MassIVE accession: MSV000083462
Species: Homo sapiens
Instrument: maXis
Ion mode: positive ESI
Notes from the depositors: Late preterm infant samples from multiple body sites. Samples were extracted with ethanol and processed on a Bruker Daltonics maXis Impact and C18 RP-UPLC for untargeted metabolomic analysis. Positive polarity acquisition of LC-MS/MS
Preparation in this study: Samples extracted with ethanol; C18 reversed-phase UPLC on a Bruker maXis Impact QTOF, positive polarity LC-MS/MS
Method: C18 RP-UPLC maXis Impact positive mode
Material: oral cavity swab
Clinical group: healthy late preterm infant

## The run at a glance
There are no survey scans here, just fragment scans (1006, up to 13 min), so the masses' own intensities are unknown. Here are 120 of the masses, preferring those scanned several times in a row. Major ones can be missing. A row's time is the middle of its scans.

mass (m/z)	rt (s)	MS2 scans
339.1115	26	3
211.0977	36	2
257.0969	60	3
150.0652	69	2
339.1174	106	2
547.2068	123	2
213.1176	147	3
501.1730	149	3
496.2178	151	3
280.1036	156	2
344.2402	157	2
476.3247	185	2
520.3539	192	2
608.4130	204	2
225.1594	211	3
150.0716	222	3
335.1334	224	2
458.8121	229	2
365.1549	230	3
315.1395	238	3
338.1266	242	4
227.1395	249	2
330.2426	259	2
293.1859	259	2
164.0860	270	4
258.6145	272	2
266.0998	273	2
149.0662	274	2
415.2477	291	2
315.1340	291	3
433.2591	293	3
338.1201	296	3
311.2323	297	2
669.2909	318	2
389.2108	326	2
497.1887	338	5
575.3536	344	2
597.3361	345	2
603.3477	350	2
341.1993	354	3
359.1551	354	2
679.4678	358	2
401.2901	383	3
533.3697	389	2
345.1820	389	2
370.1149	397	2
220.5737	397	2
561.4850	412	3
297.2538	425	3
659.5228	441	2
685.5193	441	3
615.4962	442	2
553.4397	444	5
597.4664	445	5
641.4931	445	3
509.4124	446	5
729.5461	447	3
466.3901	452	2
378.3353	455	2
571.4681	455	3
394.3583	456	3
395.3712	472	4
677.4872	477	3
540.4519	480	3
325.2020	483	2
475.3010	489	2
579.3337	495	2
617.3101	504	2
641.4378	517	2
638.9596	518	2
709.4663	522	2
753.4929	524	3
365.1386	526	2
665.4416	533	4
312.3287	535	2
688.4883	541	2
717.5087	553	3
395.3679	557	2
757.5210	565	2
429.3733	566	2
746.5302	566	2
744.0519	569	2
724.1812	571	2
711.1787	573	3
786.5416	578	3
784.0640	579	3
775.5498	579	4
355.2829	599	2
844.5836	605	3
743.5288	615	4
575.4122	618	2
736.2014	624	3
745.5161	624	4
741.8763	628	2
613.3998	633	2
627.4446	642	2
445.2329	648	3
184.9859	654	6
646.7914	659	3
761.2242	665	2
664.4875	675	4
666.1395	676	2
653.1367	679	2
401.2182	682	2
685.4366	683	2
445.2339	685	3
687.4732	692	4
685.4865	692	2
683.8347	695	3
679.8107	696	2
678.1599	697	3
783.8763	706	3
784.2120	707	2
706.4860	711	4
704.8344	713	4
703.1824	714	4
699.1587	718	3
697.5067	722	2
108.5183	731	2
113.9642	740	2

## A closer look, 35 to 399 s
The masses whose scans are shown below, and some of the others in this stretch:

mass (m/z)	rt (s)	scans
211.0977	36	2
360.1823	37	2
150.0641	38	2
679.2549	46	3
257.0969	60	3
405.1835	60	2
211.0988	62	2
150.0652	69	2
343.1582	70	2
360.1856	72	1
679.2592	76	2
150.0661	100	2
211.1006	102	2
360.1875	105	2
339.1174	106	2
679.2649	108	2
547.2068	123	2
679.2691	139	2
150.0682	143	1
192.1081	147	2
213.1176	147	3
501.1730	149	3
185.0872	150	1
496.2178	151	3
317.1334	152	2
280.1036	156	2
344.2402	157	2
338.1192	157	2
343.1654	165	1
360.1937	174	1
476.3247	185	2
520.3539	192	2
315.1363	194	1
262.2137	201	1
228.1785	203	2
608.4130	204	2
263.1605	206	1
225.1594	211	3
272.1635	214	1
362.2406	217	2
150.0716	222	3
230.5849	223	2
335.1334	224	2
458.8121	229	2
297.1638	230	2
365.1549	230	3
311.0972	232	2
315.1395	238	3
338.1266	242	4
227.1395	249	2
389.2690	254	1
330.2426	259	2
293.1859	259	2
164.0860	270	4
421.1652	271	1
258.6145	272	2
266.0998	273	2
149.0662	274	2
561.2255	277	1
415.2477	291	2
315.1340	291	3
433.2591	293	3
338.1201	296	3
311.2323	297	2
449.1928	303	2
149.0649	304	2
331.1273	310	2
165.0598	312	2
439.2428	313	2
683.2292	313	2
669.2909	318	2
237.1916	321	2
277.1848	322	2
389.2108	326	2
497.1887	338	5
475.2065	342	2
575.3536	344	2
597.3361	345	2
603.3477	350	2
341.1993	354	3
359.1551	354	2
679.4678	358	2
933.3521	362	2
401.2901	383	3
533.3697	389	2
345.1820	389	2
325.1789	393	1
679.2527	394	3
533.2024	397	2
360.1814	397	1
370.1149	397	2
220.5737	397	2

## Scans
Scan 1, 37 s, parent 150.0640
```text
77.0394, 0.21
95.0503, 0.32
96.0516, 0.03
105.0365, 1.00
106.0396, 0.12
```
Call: Ion formula probably C9H9O2+. The selected precursor is its M+1 isotope peak.

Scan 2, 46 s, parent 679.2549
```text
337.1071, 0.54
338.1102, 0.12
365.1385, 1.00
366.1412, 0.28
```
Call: Ranked ion formulas (unconfirmed): C40H39O10+, score 0.16.

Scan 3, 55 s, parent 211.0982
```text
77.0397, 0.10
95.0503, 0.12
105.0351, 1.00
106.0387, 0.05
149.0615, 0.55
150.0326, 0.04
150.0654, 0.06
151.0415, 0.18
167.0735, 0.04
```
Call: [M+H]+ of C11H14O4, probably 2-(2-Hydroxyethoxy)ethyl benzoate, O=C(OCCOCCO)c1ccccc1. (p = 0.73).
Ranked candidates for C11H14O4 [M+H]+:
2-(2-Hydroxyethoxy)ethyl benzoate, O=C(OCCOCCO)c1ccccc1 0.73
not listed 0.27
Peak formulas, by exact mass:
m/z 149.0615 C9H9O2+ (C2H6O2 lost)
m/z 105.0351 C7H5O+ benzoyl
m/z 95.0503 C6H7O+
m/z 77.0397 C6H5+ phenyl

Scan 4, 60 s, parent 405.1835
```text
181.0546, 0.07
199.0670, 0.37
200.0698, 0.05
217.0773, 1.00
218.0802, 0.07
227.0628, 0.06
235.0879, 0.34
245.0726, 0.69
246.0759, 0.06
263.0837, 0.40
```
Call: Ranked ion formulas (unconfirmed): C21H29N2O4S+, score 0.14.

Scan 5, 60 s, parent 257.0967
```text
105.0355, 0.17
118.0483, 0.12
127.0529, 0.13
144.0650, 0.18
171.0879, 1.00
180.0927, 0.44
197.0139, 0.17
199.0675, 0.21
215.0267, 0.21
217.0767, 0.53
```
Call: Reads as metal adduct ion. (p = 0.50)

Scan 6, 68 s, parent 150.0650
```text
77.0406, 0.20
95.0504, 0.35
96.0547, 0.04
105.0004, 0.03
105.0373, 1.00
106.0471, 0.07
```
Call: Ion formula probably C7H8N3O+. A better scan would help confirm this. Some main peaks are unassigned, so the spectrum may be mixed.

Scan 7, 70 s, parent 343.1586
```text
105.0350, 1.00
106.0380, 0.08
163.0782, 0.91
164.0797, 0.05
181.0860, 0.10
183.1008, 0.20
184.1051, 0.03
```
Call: Tentatively Di(propylene glycol) dibenzoate, CC(COCC(C)OC(=O)c1ccccc1)OC(=O)c1ccccc1 (C20H22O5, [M+H]+). A better scan would help confirm this. (p = 0.55).
Ranked candidates for C20H22O5 [M+H]+:
Di(propylene glycol) dibenzoate, CC(COCC(C)OC(=O)c1ccccc1)OC(=O)c1ccccc1 0.55
3-(3-benzoyloxypropoxy)propyl benzoate, O=C(OCCCOCCCOC(=O)c1ccccc1)c1ccccc1 0.16
2-(2-benzoyloxypropoxy)propyl benzoate, CC(COC(=O)c1ccccc1)OCC(C)OC(=O)c1ccccc1 0.10
3-(2-benzoyloxypropoxy)propyl benzoate, CC(COCCCOC(=O)c1ccccc1)OC(=O)c1ccccc1 0.08
not listed 0.11
Peak formulas, by exact mass:
m/z 183.1008 C10H15O3+
m/z 181.0860 C10H13O3+
m/z 105.0350 C7H5O+

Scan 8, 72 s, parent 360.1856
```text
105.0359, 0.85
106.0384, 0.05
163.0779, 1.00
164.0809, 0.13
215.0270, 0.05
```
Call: Appears at about the same time as scan 7, and together they fit one molecule, C20H22O5, as [M+H]+ there and [M+NH4]+ here. So this ion is probably C20H26NO5+.

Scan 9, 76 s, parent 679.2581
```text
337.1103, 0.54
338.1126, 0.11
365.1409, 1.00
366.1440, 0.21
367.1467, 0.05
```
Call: Ranked ion formulas (unconfirmed): C33H43O15+, score 0.35; C31H44NaO15+, score 0.11.

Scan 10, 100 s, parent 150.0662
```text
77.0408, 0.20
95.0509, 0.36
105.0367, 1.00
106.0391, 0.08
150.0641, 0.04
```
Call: Likely formula C7H7N3O ([M+H]+, ion C7H8N3O+). Some main peaks are unassigned, so the spectrum may be mixed.

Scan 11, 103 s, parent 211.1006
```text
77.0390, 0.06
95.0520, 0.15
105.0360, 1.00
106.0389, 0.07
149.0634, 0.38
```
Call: Ranked ion formulas (unconfirmed): C8H19O4S+, score 0.19.

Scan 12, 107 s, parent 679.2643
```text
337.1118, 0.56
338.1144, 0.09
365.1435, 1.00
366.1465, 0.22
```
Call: Ranked ion formulas (unconfirmed): C33H43O15+, score 0.33.

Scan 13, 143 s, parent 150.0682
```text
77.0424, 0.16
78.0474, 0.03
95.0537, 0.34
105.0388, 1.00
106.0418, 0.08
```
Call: Ion formula probably C7H8N3O+. A better scan would help confirm this. Some main peaks are unassigned, so the spectrum may be mixed.

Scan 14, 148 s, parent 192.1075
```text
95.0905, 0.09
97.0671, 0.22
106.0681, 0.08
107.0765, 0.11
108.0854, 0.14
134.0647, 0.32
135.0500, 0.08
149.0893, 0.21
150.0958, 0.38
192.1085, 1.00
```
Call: Mass differences fit C2H2O to 150.0958.

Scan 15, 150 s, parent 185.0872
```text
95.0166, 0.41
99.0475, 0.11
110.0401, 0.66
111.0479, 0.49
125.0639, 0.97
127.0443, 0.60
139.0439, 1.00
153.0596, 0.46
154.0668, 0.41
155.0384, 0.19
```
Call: Mass differences fit CH4O to 153.0596, C2H6O to 139.0439.

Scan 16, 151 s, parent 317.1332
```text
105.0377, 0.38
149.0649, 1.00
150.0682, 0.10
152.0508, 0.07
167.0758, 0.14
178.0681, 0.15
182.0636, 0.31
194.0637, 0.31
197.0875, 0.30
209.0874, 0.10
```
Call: Ranked ion formulas (unconfirmed): C17H21N2O2S+, score 0.21.

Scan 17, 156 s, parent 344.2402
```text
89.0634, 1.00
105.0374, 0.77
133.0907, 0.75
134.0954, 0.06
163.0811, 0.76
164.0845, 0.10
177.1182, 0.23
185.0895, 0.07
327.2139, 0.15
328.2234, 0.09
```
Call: Ion formula probably C18H34NO5+. The call may need more than this one scan. Some main peaks are unassigned, so the spectrum may be mixed.

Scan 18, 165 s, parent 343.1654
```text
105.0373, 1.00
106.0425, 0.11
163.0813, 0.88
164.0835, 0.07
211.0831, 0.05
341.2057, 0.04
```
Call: Ion formula probably C19H23N2O4+. Another ion of the same compound would help confirm this. Some main peaks are unassigned, so the spectrum may be mixed.

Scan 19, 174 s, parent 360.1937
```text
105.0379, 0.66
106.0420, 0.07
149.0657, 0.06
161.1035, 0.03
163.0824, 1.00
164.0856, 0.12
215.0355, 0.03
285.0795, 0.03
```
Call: [M+H]+ of C19H25N3O4; a weak lead is Phe-Pro-Pro, NC(Cc1ccccc1)C(=O)N1CCCC1C(=O)N1CCCC1C(=O)O or something close to it. A better scan would help confirm this. (p = 0.66)

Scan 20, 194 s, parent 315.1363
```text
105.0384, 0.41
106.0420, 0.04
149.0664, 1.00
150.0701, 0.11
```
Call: Ion formula probably C16H24ClO4+. Another ion of the same compound would help confirm this. Some main peaks are unassigned, so the spectrum may be mixed.

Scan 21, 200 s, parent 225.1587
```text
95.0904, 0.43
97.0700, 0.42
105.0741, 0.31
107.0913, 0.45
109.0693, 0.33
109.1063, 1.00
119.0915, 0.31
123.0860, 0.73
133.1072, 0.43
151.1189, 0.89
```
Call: Not annotated.

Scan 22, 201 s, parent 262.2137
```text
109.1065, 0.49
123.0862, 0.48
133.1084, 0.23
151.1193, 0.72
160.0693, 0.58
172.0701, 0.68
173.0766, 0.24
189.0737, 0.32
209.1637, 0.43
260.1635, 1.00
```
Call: No confident match or formula.

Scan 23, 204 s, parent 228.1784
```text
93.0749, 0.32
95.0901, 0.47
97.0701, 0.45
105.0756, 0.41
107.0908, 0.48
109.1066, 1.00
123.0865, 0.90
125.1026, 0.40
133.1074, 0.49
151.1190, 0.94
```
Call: Unknown.

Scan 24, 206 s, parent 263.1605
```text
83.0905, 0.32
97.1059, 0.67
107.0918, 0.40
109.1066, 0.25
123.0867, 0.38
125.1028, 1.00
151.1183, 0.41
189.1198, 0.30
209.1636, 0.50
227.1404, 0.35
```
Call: Mass differences fit 2 H2O to 227.1404.

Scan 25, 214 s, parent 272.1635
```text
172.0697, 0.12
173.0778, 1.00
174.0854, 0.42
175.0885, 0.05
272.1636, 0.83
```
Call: Ion formula probably C15H23NNaO2+. Another ion of the same compound would help confirm this. Some main peaks are unassigned, so the spectrum may be mixed.

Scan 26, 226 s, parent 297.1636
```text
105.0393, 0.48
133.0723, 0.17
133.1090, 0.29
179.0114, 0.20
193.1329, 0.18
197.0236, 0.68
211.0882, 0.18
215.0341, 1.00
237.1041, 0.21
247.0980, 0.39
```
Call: Ion formula probably C18H21N2O2+. A better scan would help confirm this. Some main peaks are unassigned, so the spectrum may be mixed.

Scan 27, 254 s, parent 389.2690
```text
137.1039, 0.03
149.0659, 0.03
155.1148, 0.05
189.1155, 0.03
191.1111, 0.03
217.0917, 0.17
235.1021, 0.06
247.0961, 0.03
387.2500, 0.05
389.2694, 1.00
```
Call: The ion is C24H37O4+. A better scan would help confirm this.

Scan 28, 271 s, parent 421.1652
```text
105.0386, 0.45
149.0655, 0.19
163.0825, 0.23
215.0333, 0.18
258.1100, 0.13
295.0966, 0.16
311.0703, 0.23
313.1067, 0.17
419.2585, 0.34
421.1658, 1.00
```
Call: Ion formula probably C23H26NaO6+. Another ion of the same compound would help confirm this.

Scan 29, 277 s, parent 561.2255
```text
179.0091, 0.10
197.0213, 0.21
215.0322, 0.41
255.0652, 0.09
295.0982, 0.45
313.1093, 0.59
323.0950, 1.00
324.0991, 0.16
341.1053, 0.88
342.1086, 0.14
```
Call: Ranked ion formulas (unconfirmed): C31H33N2O8+, score 0.14.

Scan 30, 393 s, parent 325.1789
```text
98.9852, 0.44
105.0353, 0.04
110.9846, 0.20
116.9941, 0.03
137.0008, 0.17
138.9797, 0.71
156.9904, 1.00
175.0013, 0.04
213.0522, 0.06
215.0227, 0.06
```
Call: Likely formula C14H29O6P ([M+H]+, ion C14H30O6P+). (p = 0.76).
Ranked candidates for C14H29O6P [M+H]+:
CCCCOC(=O)COP(=O)(OCCCC)OCCCC (in silico) 0.10
not listed 0.90
Peak formulas, by exact mass:
m/z 213.0522 C6H14O6P+
m/z 156.9904 C2H6O6P+
m/z 138.9797 C2H4O5P+
m/z 137.0008 C3H6O4P+
m/z 110.9846 CH4O4P+
m/z 105.0353 C7H5O+
m/z 98.9852 H4O4P+

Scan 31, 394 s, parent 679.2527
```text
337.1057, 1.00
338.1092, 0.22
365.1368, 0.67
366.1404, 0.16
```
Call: Ion formula probably C38H40NaO10+. Another ion of the same compound would help confirm this. (p = 0.66)

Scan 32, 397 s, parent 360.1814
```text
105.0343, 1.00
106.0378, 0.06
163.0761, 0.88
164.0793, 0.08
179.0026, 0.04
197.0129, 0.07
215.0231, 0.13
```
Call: Tentatively Di(propylene glycol) dibenzoate, CC(COCC(C)OC(=O)c1ccccc1)OC(=O)c1ccccc1 (C20H22O5, [M+NH4]+). (p = 0.62).
Ranked candidates for C20H22O5 [M+NH4]+:
Di(propylene glycol) dibenzoate, CC(COCC(C)OC(=O)c1ccccc1)OC(=O)c1ccccc1 0.62
2-(2-benzoyloxypropoxy)propyl benzoate, CC(COC(=O)c1ccccc1)OCC(C)OC(=O)c1ccccc1 0.14
2-(1-benzoyloxypropan-2-yloxy)propyl benzoate, CC(COC(=O)c1ccccc1)OC(C)COC(=O)c1ccccc1 0.06
3-(3-benzoyloxypropoxy)propyl benzoate, O=C(OCCCOCCCOC(=O)c1ccccc1)c1ccccc1 0.04
not listed 0.14
Peak formulas, by exact mass:
m/z 163.0761 C10H11O2+
m/z 105.0343 C7H5O+

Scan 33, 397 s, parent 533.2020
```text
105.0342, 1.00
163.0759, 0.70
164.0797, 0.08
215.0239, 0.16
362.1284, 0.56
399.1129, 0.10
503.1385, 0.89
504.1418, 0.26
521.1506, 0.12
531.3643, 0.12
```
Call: Tentatively C#CCN(Cc1cc2c(=O)[nH]c(C)nc2cc1C)c1ccc(C(=O)NC(CCc2nn[nH]n2)C(=O)O)c(F)c1 (C26H25FN8O4, [M+H]+). The call may need more than this one scan. (p = 0.50).
Ranked candidates for C26H25FN8O4 [M+H]+:
C#CCN(Cc1cc2c(=O)[nH]c(C)nc2cc1C)c1ccc(C(=O)NC(CCc2nn[nH]n2)C(=O)O)c(F)c1 0.50
not listed 0.50

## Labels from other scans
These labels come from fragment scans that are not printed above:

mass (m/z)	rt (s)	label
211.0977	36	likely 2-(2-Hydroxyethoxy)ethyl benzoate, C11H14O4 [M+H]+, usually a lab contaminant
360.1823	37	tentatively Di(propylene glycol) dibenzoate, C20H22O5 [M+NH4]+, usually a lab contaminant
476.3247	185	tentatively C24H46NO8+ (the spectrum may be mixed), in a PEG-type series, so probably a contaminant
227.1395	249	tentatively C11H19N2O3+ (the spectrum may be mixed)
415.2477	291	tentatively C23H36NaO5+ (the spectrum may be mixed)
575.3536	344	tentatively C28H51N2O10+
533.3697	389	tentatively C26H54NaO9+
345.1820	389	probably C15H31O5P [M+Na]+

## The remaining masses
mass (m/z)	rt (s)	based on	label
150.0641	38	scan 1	perhaps an isotope peak of C9H9O2+
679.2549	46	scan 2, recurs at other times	not assigned (perhaps background, or a peak's tail)
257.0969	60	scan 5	probably a metal adduct ion
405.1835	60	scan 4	not assigned
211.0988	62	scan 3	likely 2-(2-Hydroxyethoxy)ethyl benzoate, C11H14O4 [M+H]+, usually a lab contaminant
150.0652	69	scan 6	tentatively C7H8N3O+ (the spectrum may be mixed)
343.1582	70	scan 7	tentatively Di(propylene glycol) dibenzoate, C20H22O5 [M+H]+, usually a lab contaminant
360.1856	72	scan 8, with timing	probably [M+NH4]+ of the molecule that gives 343.1582 (tentatively Di(propylene glycol) dibenzoate), usually a lab contaminant
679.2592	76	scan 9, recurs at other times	not assigned (perhaps background, or a peak's tail)
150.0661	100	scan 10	probably C7H7N3O [M+H]+ (the spectrum may be mixed)
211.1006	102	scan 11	not assigned
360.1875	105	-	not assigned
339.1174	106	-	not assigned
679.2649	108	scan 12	not assigned
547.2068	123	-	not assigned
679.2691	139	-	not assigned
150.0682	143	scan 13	tentatively C7H8N3O+ (the spectrum may be mixed)
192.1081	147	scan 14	not assigned
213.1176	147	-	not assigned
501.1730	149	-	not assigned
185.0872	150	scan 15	not assigned
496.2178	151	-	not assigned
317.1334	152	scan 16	not assigned
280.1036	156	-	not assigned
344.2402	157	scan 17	tentatively C18H34NO5+ (the spectrum may be mixed), in a PEG-type series, so probably a contaminant
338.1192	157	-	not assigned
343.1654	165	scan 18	tentatively C19H23N2O4+ (the spectrum may be mixed)
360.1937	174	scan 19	tentatively Phe-Pro-Pro or an isomer, C19H25N3O4 [M+H]+
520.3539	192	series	likely a PEG-type polymer or detergent, in a series 44.026 Da apart in neutral mass
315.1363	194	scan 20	tentatively C16H24ClO4+ (the spectrum may be mixed)
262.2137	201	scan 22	not assigned
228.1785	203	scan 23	not assigned
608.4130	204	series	likely a PEG-type polymer or detergent, in a series 44.026 Da apart in neutral mass
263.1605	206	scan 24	not assigned
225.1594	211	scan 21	not assigned
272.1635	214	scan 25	tentatively C15H23NNaO2+ (the spectrum may be mixed)
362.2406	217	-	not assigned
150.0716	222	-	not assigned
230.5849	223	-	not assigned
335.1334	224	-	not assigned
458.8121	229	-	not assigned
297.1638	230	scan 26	tentatively C18H21N2O2+ (the spectrum may be mixed)
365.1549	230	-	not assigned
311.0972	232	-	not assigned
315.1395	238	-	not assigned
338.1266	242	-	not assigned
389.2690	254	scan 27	probably C24H37O4+
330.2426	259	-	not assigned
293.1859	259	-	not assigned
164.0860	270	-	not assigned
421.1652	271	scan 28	tentatively C23H26NaO6+
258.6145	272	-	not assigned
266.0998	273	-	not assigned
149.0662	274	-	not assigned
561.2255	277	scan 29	not assigned
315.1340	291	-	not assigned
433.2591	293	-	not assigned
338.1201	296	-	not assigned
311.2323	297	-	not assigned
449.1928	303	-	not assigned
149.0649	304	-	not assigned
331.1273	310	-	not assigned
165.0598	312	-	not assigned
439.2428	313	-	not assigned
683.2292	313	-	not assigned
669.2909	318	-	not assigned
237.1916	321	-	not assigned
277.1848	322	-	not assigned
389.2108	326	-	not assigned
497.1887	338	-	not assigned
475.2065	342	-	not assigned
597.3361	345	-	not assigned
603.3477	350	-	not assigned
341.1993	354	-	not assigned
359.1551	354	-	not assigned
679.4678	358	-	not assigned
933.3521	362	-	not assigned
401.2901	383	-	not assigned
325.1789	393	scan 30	probably C14H29O6P [M+H]+
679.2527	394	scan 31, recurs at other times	tentatively C38H40NaO10+ (perhaps background, or a peak's tail)
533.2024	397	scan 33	tentatively C#CCN(Cc1cc2c(=O)[nH]c(C)nc2cc1C)c1ccc(C(=O)NC(CCc2nn[nH]n2)C(=O)O)c(F)c1, C26H25FN8O4 [M+H]+
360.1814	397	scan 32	tentatively Di(propylene glycol) dibenzoate, C20H22O5 [M+NH4]+, usually a lab contaminant
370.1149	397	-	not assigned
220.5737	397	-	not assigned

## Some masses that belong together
- At 70 s, 2 masses probably come from one molecule, tentatively Di(propylene glycol) dibenzoate (C20H22O5), usually a lab contaminant: 343.1582 [M+H]+ and 360.1856 [M+NH4]+.